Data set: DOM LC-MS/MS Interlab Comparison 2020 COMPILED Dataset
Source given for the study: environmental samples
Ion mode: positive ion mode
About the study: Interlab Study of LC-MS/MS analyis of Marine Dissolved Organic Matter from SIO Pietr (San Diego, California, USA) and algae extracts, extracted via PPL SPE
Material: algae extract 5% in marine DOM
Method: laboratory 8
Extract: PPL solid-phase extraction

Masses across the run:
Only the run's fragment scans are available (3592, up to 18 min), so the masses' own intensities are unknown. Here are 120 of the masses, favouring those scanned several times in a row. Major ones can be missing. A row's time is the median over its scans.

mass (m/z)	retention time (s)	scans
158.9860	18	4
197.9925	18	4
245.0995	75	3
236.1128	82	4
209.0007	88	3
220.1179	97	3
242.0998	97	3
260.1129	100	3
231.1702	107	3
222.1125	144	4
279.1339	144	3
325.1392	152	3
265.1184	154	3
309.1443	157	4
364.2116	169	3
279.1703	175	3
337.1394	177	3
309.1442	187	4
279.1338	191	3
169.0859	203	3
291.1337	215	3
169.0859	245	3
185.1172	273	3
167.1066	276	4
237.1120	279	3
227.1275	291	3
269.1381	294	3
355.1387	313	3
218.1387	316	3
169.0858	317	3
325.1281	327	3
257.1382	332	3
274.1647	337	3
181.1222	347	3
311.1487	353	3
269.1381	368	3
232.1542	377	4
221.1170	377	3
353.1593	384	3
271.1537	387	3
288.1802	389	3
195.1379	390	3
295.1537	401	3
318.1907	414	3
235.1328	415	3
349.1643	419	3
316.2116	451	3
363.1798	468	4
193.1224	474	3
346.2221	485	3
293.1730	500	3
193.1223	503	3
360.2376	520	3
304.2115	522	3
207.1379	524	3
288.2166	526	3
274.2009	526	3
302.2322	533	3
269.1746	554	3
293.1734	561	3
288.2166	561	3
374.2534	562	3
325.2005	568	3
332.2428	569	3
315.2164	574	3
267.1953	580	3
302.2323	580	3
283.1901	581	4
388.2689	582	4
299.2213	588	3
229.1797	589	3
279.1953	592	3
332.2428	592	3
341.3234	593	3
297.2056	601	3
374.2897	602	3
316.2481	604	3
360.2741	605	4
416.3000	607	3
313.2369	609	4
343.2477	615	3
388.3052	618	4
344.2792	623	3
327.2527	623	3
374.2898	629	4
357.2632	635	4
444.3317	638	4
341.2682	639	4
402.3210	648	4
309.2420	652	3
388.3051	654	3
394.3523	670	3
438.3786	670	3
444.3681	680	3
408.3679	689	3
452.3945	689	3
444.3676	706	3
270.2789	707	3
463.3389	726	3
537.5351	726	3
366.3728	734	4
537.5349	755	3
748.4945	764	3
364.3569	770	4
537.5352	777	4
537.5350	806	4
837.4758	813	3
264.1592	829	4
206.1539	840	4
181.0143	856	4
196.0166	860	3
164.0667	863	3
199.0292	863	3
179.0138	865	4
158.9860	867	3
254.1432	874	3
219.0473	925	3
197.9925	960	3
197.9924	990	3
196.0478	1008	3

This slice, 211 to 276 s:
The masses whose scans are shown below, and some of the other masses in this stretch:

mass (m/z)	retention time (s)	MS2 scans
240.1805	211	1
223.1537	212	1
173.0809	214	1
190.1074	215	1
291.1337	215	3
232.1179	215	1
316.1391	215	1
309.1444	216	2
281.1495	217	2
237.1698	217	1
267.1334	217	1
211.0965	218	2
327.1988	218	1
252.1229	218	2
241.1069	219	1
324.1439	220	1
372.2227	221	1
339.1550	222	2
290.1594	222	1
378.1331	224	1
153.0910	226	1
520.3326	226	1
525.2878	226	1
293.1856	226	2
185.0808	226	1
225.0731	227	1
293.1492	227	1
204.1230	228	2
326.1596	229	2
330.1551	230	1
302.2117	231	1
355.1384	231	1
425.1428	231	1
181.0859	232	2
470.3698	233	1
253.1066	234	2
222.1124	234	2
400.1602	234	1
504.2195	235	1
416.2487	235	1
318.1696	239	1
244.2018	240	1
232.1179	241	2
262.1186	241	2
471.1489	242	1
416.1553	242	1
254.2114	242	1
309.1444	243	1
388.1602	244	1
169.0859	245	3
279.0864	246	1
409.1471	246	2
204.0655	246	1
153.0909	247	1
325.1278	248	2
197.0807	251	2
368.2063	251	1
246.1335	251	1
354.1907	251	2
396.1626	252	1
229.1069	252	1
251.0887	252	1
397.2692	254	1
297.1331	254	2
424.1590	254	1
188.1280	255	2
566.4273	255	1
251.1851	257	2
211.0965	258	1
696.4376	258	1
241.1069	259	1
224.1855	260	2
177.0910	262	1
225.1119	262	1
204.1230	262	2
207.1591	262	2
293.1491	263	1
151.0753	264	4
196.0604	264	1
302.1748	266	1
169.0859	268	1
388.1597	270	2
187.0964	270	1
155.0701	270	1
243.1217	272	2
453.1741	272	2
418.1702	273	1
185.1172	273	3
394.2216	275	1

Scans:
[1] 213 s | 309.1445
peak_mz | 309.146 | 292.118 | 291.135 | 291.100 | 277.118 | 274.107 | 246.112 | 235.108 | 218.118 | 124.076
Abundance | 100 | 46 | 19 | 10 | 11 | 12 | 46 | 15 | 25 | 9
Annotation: Composition C15H21N2O5+; not identified further. Estimated probability 0.99.
Annotated peaks:
309.146 = C15H21N2O5+ (precursor)
292.118 = C15H18NO5+ (NH3 lost)
277.118 = C14H17N2O4+ (CH4O lost)
274.107 = C15H16NO4+ (H2O + NH3 lost)
246.112 = C14H16NO3+ (CH5NO2 lost)
235.108 = C12H15N2O3+ (C3H6O2 lost)
218.118 = C13H16NO2+ (C2H5NO3 lost)
124.076 = C7H10NO+

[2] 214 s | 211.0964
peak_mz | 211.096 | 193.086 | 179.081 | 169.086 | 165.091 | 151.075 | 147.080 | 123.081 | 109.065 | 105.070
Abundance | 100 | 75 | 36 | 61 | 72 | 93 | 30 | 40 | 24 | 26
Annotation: C11H15O4+; most likely C11H14O4 as [M+H]+. No structure assigned. Estimated probability 0.78.
Annotated peaks:
211.096 = C11H15O4+ (precursor)
193.086 = C11H13O3+ (H2O lost)
169.086 = C9H13O3+ (C2H2O lost)
165.091 = C10H13O2+ (CH2O2 lost)
151.075 = C9H11O2+ (C2H4O2 lost)
147.080 = C10H11O+ (CH2O2 + H2O lost)
123.081 = C8H11O+ (C3H4O3 lost)
109.065 = C7H9O+
105.070 = C8H9+

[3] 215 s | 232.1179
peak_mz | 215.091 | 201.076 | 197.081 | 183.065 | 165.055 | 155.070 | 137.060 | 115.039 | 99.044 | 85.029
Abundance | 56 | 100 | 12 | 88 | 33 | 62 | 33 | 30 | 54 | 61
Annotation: C10H18NO5+; most likely C10H14O5 as [M+NH4]+. No structure assigned. Estimated probability 0.96.
Annotated peaks:
215.091 = C10H15O5+ (NH3 lost)
201.076 = C9H13O5+ (CH5N lost)
197.081 = C10H13O4+ (H2O + NH3 lost)
183.065 = C9H11O4+
165.055 = C9H9O3+
155.070 = C8H11O3+ (C2H7NO2 lost)
137.060 = C8H9O2+
115.039 = C5H7O3+
99.044 = C5H7O2+
85.029 = C4H5O2+

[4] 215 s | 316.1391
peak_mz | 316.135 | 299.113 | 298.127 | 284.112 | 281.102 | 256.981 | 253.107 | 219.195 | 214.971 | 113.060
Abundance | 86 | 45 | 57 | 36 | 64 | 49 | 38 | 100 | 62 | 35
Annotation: Composition C14H22NO7+; not identified further. A better scan would help confirm this. Estimated probability 0.97.
Annotated peaks:
299.113 = C14H19O7+ (NH3 lost)
284.112 = C13H18NO6+ (CH4O lost)
281.102 = C14H17O6+ (H2O + NH3 lost)
253.107 = C13H17O5+ (CH5NO2 lost)
113.060 = C6H9O2+

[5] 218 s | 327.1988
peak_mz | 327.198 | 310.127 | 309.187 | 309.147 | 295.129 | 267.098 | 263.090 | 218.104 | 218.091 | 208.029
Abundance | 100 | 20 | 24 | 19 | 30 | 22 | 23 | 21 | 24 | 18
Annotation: Composition C18H31O3S+; not identified further. A better scan would help confirm this. Some main peaks are unassigned, so the spectrum may be mixed.

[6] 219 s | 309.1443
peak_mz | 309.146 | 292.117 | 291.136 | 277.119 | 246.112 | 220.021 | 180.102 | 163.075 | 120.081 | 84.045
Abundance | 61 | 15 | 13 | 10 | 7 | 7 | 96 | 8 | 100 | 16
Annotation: Composition C15H21N2O5+; not identified further. Estimated probability 1.00. Likely class: Carboxylic acids and derivatives.
Annotated peaks:
309.146 = C15H21N2O5+ (precursor)
292.117 = C15H18NO5+ (NH3 lost)
277.119 = C14H17N2O4+ (CH4O lost)
246.112 = C14H16NO3+ (CH5NO2 lost)
180.102 = C10H14NO2+
163.075 = C10H11O2+
120.081 = C8H10N+
84.045 = C4H6NO+

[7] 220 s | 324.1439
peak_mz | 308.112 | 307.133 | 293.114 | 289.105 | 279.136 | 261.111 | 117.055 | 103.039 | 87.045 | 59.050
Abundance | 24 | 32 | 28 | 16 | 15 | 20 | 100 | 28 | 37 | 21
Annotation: Composition C16H22NO6+; not identified further. Estimated probability 0.93.
Annotated peaks:
117.055 = C5H9O3+
103.039 = C4H7O3+
87.045 = C4H7O2+
59.050 = C3H7O+

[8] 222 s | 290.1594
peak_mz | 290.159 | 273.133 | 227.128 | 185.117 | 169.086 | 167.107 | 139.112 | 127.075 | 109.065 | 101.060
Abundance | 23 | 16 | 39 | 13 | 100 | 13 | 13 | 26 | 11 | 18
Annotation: Composition C13H24NO6+; not identified further. Estimated probability 0.99.
Annotated peaks:
290.159 = C13H24NO6+ (precursor)
273.133 = C13H21O6+ (NH3 lost)
227.128 = C12H19O4+ (CH5NO2 lost)
185.117 = C10H17O3+
169.086 = C9H13O3+
167.107 = C10H15O2+
139.112 = C9H15O+
127.075 = C7H11O2+
109.065 = C7H9O+
101.060 = C5H9O2+

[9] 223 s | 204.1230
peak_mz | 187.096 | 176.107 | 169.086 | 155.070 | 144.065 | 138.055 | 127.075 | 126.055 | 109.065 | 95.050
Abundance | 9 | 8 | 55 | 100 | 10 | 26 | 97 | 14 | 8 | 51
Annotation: Composition C9H18NO4+; not identified further. Estimated probability 0.98.
Annotated peaks:
187.096 = C9H15O4+ (NH3 lost)
169.086 = C9H13O3+ (H2O + NH3 lost)
155.070 = C8H11O3+
127.075 = C7H11O2+ (C2H7NO2 lost)
109.065 = C7H9O+
95.050 = C6H7O+

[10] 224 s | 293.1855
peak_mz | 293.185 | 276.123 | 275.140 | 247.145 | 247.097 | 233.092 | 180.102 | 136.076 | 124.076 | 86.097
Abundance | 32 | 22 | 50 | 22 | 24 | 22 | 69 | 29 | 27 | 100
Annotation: [M+H]+ of C16H24N2O3; a weak lead is COC(=O)C(Cc1ccccc1)NC(=O)C(N)CC(C)C or something close to it. Estimated probability 0.50.
Annotated peaks:
293.185 = C16H25N2O3+ (precursor)
247.145 = C14H19N2O2+ (C2H6O lost)
180.102 = C10H14NO2+
136.076 = C8H10NO+
124.076 = C7H10NO+
86.097 = C5H12N+
Ranked candidates for C16H24N2O3 [M+H]+:
COC(=O)C(Cc1ccccc1)NC(=O)C(N)CC(C)C: 0.16
something else: 0.84

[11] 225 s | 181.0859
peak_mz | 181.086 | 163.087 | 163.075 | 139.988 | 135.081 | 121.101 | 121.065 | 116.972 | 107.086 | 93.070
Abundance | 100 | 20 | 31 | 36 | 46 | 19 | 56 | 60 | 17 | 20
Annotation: C10H13O3+; most likely C10H12O3 as [M+H]+. No structure assigned. Estimated probability 0.70.
Annotated peaks:
181.086 = C10H13O3+ (precursor)
163.075 = C10H11O2+ (H2O lost)
135.081 = C9H11O+ (CH2O2 lost)
121.065 = C8H9O+ (C2H4O2 lost)
107.086 = C8H11+ (C2H2O3 lost)
93.070 = C7H9+ (C3H4O3 lost)

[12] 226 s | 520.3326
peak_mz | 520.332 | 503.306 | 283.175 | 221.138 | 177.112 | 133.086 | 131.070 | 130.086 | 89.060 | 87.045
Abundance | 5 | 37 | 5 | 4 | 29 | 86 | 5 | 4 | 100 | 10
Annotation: Level 3: C22H46O12 | [M+NH4]+ | undecaethylene glycol or isomer | OCCOCCOCCOCCOCCOCCOCCOCCOCCOCCOCCO.
Annotated peaks:
520.332 = C22H50NO12+ (precursor)
503.306 = C22H47O12+ (NH3 lost)
221.138 = C10H21O5+
177.112 = C8H17O4+
133.086 = C6H13O3+
131.070 = C6H11O3+
89.060 = C4H9O2+
87.045 = C4H7O2+

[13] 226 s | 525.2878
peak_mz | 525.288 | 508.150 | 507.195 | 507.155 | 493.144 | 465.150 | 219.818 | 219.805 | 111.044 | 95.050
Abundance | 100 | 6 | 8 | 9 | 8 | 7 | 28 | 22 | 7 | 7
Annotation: Comes out with scan 12, and together they fit one molecule, C22H46O12, as [M+NH4]+ there and [M+Na]+ here. Going by this scan only: Low-mass fragments fit 111.044 C6H7O2+, 95.050 C6H7O+.

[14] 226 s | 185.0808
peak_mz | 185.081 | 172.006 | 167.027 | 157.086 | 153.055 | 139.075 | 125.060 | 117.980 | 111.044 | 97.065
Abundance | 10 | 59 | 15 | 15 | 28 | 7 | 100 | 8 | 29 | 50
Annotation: Composition C9H13O4+; not identified further. Estimated probability 1.00.
Annotated peaks:
185.081 = C9H13O4+ (precursor)
157.086 = C8H13O3+ (CO lost)
153.055 = C8H9O3+ (CH4O lost)
139.075 = C8H11O2+ (CH2O2 lost)
125.060 = C7H9O2+ (C2H4O2 lost)
111.044 = C6H7O2+ (C3H6O2 lost)
97.065 = C6H9O+ (C3H4O3 lost)

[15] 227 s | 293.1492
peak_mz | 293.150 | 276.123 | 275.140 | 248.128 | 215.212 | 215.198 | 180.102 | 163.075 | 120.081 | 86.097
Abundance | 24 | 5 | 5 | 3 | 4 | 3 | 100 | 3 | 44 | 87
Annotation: C15H21N2O4+; most likely C15H20N2O4 as [M+H]+. No structure assigned. Estimated probability 0.82. Likely class: Carboxylic acids and derivatives.
Annotated peaks:
293.150 = C15H21N2O4+ (precursor)
276.123 = C15H18NO4+ (NH3 lost)
275.140 = C15H19N2O3+ (H2O lost)
180.102 = C10H14NO2+
120.081 = C8H10N+
86.097 = C5H12N+

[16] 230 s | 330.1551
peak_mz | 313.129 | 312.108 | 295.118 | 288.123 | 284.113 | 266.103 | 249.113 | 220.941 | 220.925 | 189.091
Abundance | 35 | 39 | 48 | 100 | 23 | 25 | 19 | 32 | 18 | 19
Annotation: Losses from the precursor: NH3 to 313.129, H2O + NH3 to 295.118, C2H6O to 284.113.

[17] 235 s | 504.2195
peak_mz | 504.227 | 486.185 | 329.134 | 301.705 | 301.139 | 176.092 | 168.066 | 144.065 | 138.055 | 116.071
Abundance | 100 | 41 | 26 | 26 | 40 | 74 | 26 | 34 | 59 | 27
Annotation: Low-mass fragments fit 168.066 C8H10NO3+, 144.065 C6H10NO3+, 138.055 C7H8NO2+, 116.071 C5H10NO2+.

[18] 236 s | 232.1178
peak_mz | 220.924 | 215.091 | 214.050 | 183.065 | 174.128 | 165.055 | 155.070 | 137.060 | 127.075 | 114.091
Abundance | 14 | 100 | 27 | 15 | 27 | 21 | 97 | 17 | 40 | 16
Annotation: C10H18NO5+; most likely C10H14O5 as [M+NH4]+. No structure assigned. Estimated probability 0.85.
Annotated peaks:
215.091 = C10H15O5+ (NH3 lost)
183.065 = C9H11O4+
165.055 = C9H9O3+
155.070 = C8H11O3+ (C2H7NO2 lost)
137.060 = C8H9O2+
127.075 = C7H11O2+

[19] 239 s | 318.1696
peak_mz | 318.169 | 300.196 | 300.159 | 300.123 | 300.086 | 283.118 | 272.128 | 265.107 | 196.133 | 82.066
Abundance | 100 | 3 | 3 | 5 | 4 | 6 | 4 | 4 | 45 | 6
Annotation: Composition C18H24NO4+; not identified further. Estimated probability 0.98.
Annotated peaks:
318.169 = C18H24NO4+ (precursor)
300.159 = C18H22NO3+ (H2O lost)
272.128 = C16H18NO3+ (C2H6O lost)
196.133 = C11H18NO2+
82.066 = C5H8N+

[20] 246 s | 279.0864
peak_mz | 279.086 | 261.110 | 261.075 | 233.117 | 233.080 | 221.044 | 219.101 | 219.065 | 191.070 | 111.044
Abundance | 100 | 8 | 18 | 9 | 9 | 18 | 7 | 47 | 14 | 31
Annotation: Composition C14H15O6+; not identified further. Estimated probability 1.00.
Annotated peaks:
279.086 = C14H15O6+ (precursor)
261.075 = C14H13O5+ (H2O lost)
233.080 = C13H13O4+ (CH2O2 lost)
221.044 = C11H9O5+ (C3H6O lost)
219.065 = C12H11O4+ (C2H4O2 lost)
191.070 = C11H11O3+ (C3H4O3 lost)
111.044 = C6H7O2+

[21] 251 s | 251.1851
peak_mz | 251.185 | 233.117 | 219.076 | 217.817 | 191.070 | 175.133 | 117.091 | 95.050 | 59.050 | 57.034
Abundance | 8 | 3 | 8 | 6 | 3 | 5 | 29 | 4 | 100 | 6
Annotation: C12H27O5+; most likely C12H26O5 as [M+H]+. No structure assigned. Estimated probability 0.96. Likely class: Organooxygen compounds.
Annotated peaks:
251.185 = C12H27O5+ (precursor)
175.133 = C9H19O3+ (C3H8O2 lost)
117.091 = C6H13O2+
95.050 = C6H7O+
59.050 = C3H7O+
57.034 = C3H5O+
Ranked candidates for C12H26O5 [M+H]+:
Tetrapropylene glycol, CC(O)COC(C)COC(C)COC(C)CO: 0.23
CC(O)COCC(C)OC(C)COCC(C)O: 0.11
something else: 0.66

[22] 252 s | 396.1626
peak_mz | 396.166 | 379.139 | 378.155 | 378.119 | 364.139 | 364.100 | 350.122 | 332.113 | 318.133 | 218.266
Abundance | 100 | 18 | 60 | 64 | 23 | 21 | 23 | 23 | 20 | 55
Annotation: Losses from the precursor: C2H6O to 350.122.

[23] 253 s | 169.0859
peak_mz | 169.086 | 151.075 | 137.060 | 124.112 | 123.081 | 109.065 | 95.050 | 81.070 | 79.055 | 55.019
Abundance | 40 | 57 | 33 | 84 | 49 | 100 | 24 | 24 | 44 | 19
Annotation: Composition C9H13O3+; not identified further. Estimated probability 1.00.
Annotated peaks:
169.086 = C9H13O3+ (precursor)
151.075 = C9H11O2+ (H2O lost)
137.060 = C8H9O2+ (CH4O lost)
123.081 = C8H11O+ (CH2O2 lost)
109.065 = C7H9O+ (C2H4O2 lost)
95.050 = C6H7O+ (C3H6O2 lost)
81.070 = C6H9+ (C3H4O3 lost)
79.055 = C6H7+ (C3H6O3 lost)
55.019 = C3H3O+
Ranked candidates for C9H12O3 [M+H]+:
3-methyl-2-(3-oxobutyl)-2H-furan-5-one, CC(=O)CCC1OC(=O)C=C1C: 0.09
Epoxyoxophorone, CC1(C)CC(=O)C2OC2(C)C1=O: 0.04
2-(3-oxobutyl)cyclopentane-1,3-dione, CC(=O)CCC1C(=O)CCC1=O: 0.03
CC(=O)CCC1=C(C)COC1=O (in silico): 0.03
something else: 0.81

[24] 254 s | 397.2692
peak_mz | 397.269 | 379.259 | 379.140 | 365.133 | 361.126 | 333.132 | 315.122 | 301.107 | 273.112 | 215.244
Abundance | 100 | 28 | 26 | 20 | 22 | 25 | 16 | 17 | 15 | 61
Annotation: Losses from the precursor: H2O to 379.259.

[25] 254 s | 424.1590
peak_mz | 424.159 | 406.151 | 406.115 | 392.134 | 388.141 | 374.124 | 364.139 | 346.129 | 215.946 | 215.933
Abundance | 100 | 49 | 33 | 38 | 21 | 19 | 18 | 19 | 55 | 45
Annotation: Losses from the precursor: CH4O to 392.134, C2H4O2 to 364.139.

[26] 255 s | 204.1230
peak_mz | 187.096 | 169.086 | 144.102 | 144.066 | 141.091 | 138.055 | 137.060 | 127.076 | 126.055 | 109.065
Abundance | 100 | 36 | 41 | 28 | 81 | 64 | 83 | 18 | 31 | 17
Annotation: Composition C9H18NO4+; not identified further. Estimated probability 0.99.
Annotated peaks:
187.096 = C9H15O4+ (NH3 lost)
169.086 = C9H13O3+ (H2O + NH3 lost)
144.102 = C7H14NO2+ (C2H4O2 lost)
144.066 = C6H10NO3+ (C3H8O lost)
141.091 = C8H13O2+ (CH5NO2 lost)
138.055 = C7H8NO2+
137.060 = C8H9O2+
127.076 = C7H11O2+ (C2H7NO2 lost)
126.055 = C6H8NO2+
109.065 = C7H9O+

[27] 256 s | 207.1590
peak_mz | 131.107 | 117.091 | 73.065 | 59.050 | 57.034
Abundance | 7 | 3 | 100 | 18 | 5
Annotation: C10H23O4+; most likely C10H22O4 as [M+H]+. No structure assigned. Estimated probability 0.99. Likely class: Organooxygen compounds.
Annotated peaks:
131.107 = C7H15O2+ (C3H8O2 lost)
73.065 = C4H9O+
59.050 = C3H7O+
57.034 = C3H5O+
Ranked candidates for C10H22O4 [M+H]+:
COCC(C)OCC(C)OCC(C)O: 0.44
2-[2-(2-methoxypropoxy)propoxy]propan-1-ol, COC(C)COC(C)COC(C)CO: 0.04
something else: 0.52

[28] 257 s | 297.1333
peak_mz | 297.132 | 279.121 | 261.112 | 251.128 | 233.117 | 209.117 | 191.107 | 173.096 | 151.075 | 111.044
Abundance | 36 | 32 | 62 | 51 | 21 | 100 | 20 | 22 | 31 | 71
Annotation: C15H21O6+; most likely C15H20O6 as [M+H]+. No structure assigned. Estimated probability 0.97.
Annotated peaks:
297.132 = C15H21O6+ (precursor)
261.112 = C15H17O4+ (2 H2O lost)
251.128 = C14H19O4+ (CH2O2 lost)
233.117 = C14H17O3+ (CH2O2 + H2O lost)
209.117 = C12H17O3+ (C3H4O3 lost)
191.107 = C12H15O2+
173.096 = C12H13O+
151.075 = C9H11O2+
111.044 = C6H7O2+
Ranked candidates for C15H20O6 [M+H]+:
Cyclocalopin A, CC1=CCC2(C(O)C1=O)C1C(C)COC(=O)C1OC2(C)O: 0.11
something else: 0.89

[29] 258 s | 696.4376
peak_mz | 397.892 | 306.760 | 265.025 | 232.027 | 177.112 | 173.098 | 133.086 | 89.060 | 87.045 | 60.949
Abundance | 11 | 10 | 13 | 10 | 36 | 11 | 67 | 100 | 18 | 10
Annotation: [M+NH4]+ of C30H62O16, probably HO-PEG15-OH, OCCOCCOCCOCCOCCOCCOCCOCCOCCOCCOCCOCCOCCOCCOCCO. A better scan would help confirm this. Estimated probability 0.79.
Annotated peaks:
177.112 = C8H17O4+
133.086 = C6H13O3+
89.060 = C4H9O2+
87.045 = C4H7O2+
Ranked candidates for C30H62O16 [M+NH4]+:
HO-PEG15-OH, OCCOCCOCCOCCOCCOCCOCCOCCOCCOCCOCCOCCOCCOCCOCCO: 0.79
something else: 0.21

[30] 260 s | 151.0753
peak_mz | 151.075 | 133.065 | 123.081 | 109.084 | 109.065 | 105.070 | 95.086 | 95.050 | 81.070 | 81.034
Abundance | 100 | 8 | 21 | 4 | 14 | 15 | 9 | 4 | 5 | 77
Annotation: Composition C9H11O2+; not identified further. Estimated probability 1.00.
Annotated peaks:
151.075 = C9H11O2+ (precursor)
133.065 = C9H9O+ (H2O lost)
123.081 = C8H11O+ (CO lost)
109.065 = C7H9O+ (C2H2O lost)
105.070 = C8H9+ (CH2O2 lost)
95.086 = C7H11+ (C2O2 lost)
95.050 = C6H7O+ (C3H4O lost)
81.070 = C6H9+ (C3H2O2 lost)
81.034 = C5H5O+ (C4H6O lost)

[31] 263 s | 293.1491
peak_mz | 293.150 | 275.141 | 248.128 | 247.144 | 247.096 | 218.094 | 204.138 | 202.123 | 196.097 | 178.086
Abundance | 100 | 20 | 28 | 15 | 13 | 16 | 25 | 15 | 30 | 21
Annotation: C15H21N2O4+; most likely C15H20N2O4 as [M+H]+. No structure assigned. Estimated probability 0.70.
Annotated peaks:
293.150 = C15H21N2O4+ (precursor)
248.128 = C14H18NO3+ (CH3NO lost)
247.144 = C14H19N2O2+ (CH2O2 lost)
218.094 = C13H14O3+•
204.138 = C13H18NO+ (C2H3NO3 lost)
202.123 = C13H16NO+ (C2H5NO3 lost)
196.097 = C10H14NO3+ (C5H7NO lost)
178.086 = C10H12NO2+

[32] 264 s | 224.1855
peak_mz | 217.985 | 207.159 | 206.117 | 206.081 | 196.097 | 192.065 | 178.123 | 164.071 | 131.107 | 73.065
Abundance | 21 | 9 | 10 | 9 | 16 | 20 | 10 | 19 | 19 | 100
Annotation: Appears at about the same time as scan 27, and the two masses fit one molecule, C10H22O4, as [M+H]+ there and [M+NH4]+ here. The ion is then C10H26NO4+.
Annotated peaks:
207.159 = C10H23O4+ (NH3 lost)
131.107 = C7H15O2+
73.065 = C4H9O+

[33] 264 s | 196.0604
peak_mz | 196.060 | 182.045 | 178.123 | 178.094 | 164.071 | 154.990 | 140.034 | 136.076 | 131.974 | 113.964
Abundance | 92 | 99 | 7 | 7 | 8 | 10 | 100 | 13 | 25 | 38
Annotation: C9H10NO4+; most likely C9H9NO4 as [M+H]+. No structure assigned. Estimated probability 0.91. Likely class: Pyridines and derivatives. A better scan would help confirm this.
Annotated peaks:
196.060 = C9H10NO4+ (precursor)
182.045 = C8H8NO4+ (CH2 lost)
140.034 = C6H6NO3+ (C3H4O lost)
Ranked candidates for C9H9NO4 [M+H]+:
COC(=O)c1cccc(C(=O)OC)n1: 0.18
something else: 0.82

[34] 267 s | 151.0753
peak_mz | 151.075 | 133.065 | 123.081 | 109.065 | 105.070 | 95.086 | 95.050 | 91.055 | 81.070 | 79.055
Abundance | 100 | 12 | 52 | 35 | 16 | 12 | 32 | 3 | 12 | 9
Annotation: Composition C9H11O2+; not identified further. Estimated probability 1.00.
Annotated peaks:
151.075 = C9H11O2+ (precursor)
133.065 = C9H9O+ (H2O lost)
123.081 = C8H11O+ (CO lost)
109.065 = C7H9O+ (C2H2O lost)
105.070 = C8H9+ (CH2O2 lost)
95.086 = C7H11+ (C2O2 lost)
95.050 = C6H7O+ (C3H4O lost)
91.055 = C7H7+ (C2H4O2 lost)
81.070 = C6H9+ (C3H2O2 lost)
79.055 = C6H7+ (C3H4O2 lost)

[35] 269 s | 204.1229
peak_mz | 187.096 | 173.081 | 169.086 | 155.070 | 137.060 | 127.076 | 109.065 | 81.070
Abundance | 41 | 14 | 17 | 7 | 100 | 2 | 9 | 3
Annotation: Composition C9H18NO4+; not identified further. Estimated probability 1.00.
Annotated peaks:
187.096 = C9H15O4+ (NH3 lost)
173.081 = C8H13O4+ (CH5N lost)
169.086 = C9H13O3+ (H2O + NH3 lost)
155.070 = C8H11O3+
137.060 = C8H9O2+
109.065 = C7H9O+

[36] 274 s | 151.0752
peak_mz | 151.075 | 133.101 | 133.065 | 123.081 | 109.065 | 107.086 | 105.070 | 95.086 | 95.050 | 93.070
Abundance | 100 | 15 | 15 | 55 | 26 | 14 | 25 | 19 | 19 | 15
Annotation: Composition C9H11O2+; not identified further. Estimated probability 1.00.
Annotated peaks:
151.075 = C9H11O2+ (precursor)
133.065 = C9H9O+ (H2O lost)
123.081 = C8H11O+ (CO lost)
109.065 = C7H9O+ (C2H2O lost)
107.086 = C8H11+ (CO2 lost)
105.070 = C8H9+ (CH2O2 lost)
95.086 = C7H11+ (C2O2 lost)
95.050 = C6H7O+ (C3H4O lost)
93.070 = C7H9+ (C2H2O2 lost)

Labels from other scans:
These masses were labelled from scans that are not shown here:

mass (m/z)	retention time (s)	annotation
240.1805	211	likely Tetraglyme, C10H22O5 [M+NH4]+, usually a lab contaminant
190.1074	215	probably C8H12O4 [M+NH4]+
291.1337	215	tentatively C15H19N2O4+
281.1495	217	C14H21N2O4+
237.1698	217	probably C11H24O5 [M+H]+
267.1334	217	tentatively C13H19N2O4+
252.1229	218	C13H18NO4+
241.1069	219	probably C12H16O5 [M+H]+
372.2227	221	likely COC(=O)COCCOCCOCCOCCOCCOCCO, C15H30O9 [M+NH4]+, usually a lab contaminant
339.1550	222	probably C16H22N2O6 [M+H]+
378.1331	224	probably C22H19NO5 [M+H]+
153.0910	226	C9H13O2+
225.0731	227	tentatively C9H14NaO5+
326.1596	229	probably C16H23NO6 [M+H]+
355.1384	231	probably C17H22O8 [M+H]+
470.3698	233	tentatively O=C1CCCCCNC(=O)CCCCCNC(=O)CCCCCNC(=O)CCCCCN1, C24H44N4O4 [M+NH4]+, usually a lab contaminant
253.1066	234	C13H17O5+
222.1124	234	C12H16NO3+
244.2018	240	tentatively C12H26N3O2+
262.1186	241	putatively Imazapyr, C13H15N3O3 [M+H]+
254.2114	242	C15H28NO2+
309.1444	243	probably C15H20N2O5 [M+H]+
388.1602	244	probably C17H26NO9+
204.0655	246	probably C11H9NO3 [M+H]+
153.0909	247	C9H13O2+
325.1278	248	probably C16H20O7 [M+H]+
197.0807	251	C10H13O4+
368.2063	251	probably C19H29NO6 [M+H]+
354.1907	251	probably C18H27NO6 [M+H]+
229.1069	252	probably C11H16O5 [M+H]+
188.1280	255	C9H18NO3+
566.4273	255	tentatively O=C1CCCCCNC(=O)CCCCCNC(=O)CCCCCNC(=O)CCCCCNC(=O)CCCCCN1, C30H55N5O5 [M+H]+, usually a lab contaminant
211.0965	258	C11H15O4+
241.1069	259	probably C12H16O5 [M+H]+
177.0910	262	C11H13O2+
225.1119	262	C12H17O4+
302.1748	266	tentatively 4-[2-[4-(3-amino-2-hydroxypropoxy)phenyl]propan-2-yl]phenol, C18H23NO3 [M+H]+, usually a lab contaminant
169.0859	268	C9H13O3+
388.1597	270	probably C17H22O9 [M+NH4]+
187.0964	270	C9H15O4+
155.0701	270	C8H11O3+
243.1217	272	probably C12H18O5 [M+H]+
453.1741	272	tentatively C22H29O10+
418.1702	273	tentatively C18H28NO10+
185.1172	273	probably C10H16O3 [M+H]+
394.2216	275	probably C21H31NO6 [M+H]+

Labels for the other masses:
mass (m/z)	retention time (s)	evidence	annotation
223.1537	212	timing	probably [M+H]+ of the molecule that gives 240.1805 (likely Tetraglyme), usually a lab contaminant
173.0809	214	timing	probably [M+H]+ of the molecule that gives 190.1074 (C8H12O4)
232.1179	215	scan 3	probably C10H14O5 [M+NH4]+
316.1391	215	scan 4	probably C14H22NO7+
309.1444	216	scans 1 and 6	C15H21N2O5+
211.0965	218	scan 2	probably C11H14O4 [M+H]+
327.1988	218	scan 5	probably C18H31O3S+ (the spectrum may be mixed)
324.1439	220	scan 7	C16H22NO6+
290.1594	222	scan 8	C13H24NO6+
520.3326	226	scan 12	tentatively undecaethylene glycol or an isomer, C22H46O12 [M+NH4]+, usually a lab contaminant
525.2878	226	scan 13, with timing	probably [M+Na]+ of the molecule that gives 520.3326 (tentatively undecaethylene glycol or an isomer), usually a lab contaminant
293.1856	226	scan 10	tentatively COC(=O)C(Cc1ccccc1)NC(=O)C(N)CC(C)C or an isomer, C16H24N2O3 [M+H]+
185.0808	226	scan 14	C9H13O4+
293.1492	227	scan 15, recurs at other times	probably C15H20N2O4 [M+H]+ (perhaps background, or a peak's tail)
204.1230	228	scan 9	C9H18NO4+
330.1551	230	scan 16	unknown
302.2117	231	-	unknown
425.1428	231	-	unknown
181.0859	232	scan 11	probably C10H12O3 [M+H]+
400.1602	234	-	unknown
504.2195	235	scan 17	unknown
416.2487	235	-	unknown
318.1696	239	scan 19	C18H24NO4+
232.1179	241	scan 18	probably C10H14O5 [M+NH4]+
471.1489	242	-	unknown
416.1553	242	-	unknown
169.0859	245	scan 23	C9H13O3+
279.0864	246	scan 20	C14H15O6+
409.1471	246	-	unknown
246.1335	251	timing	probably [M+NH4]+ of the molecule that gives 229.1069 (C11H16O5)
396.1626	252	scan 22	unknown
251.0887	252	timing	probably [M+Na]+ of the molecule that gives 229.1069 (C11H16O5)
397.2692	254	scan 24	unknown
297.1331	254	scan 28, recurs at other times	probably C15H20O6 [M+H]+ (perhaps background, or a peak's tail)
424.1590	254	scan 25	unknown
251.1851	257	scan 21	probably C12H26O5 [M+H]+
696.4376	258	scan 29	likely HO-PEG15-OH, C30H62O16 [M+NH4]+, usually a lab contaminant
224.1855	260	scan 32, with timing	probably [M+NH4]+ of the molecule that gives 207.1591 (C10H22O4)
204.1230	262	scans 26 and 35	C9H18NO4+
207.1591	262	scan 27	probably C10H22O4 [M+H]+
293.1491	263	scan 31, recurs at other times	probably C15H20N2O4 [M+H]+ (perhaps background, or a peak's tail)
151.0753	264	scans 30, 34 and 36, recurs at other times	C9H11O2+ (perhaps background, or a peak's tail)
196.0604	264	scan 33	probably C9H9NO4 [M+H]+

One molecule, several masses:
- At 211 s, 2 masses probably come from one molecule, likely Tetraglyme (C10H22O5), usually a lab contaminant: 240.1805 [M+NH4]+ and 223.1537 [M+H]+.
- At 215 s, 2 masses probably come from one molecule, C8H12O4: 190.1074 [M+NH4]+ and 173.0809 [M+H]+.
- At 226 s, 2 masses probably come from one molecule, tentatively undecaethylene glycol or an isomer (C22H46O12), usually a lab contaminant: 520.3326 [M+NH4]+ and 525.2878 [M+Na]+.
- At 252 s, 3 masses probably come from one molecule, C11H16O5: 229.1069 [M+H]+, 251.0887 [M+Na]+ and 246.1335 [M+NH4]+.
- At 262 s, 2 masses probably come from one molecule, C10H22O4: 207.1591 [M+H]+ and 224.1855 [M+NH4]+.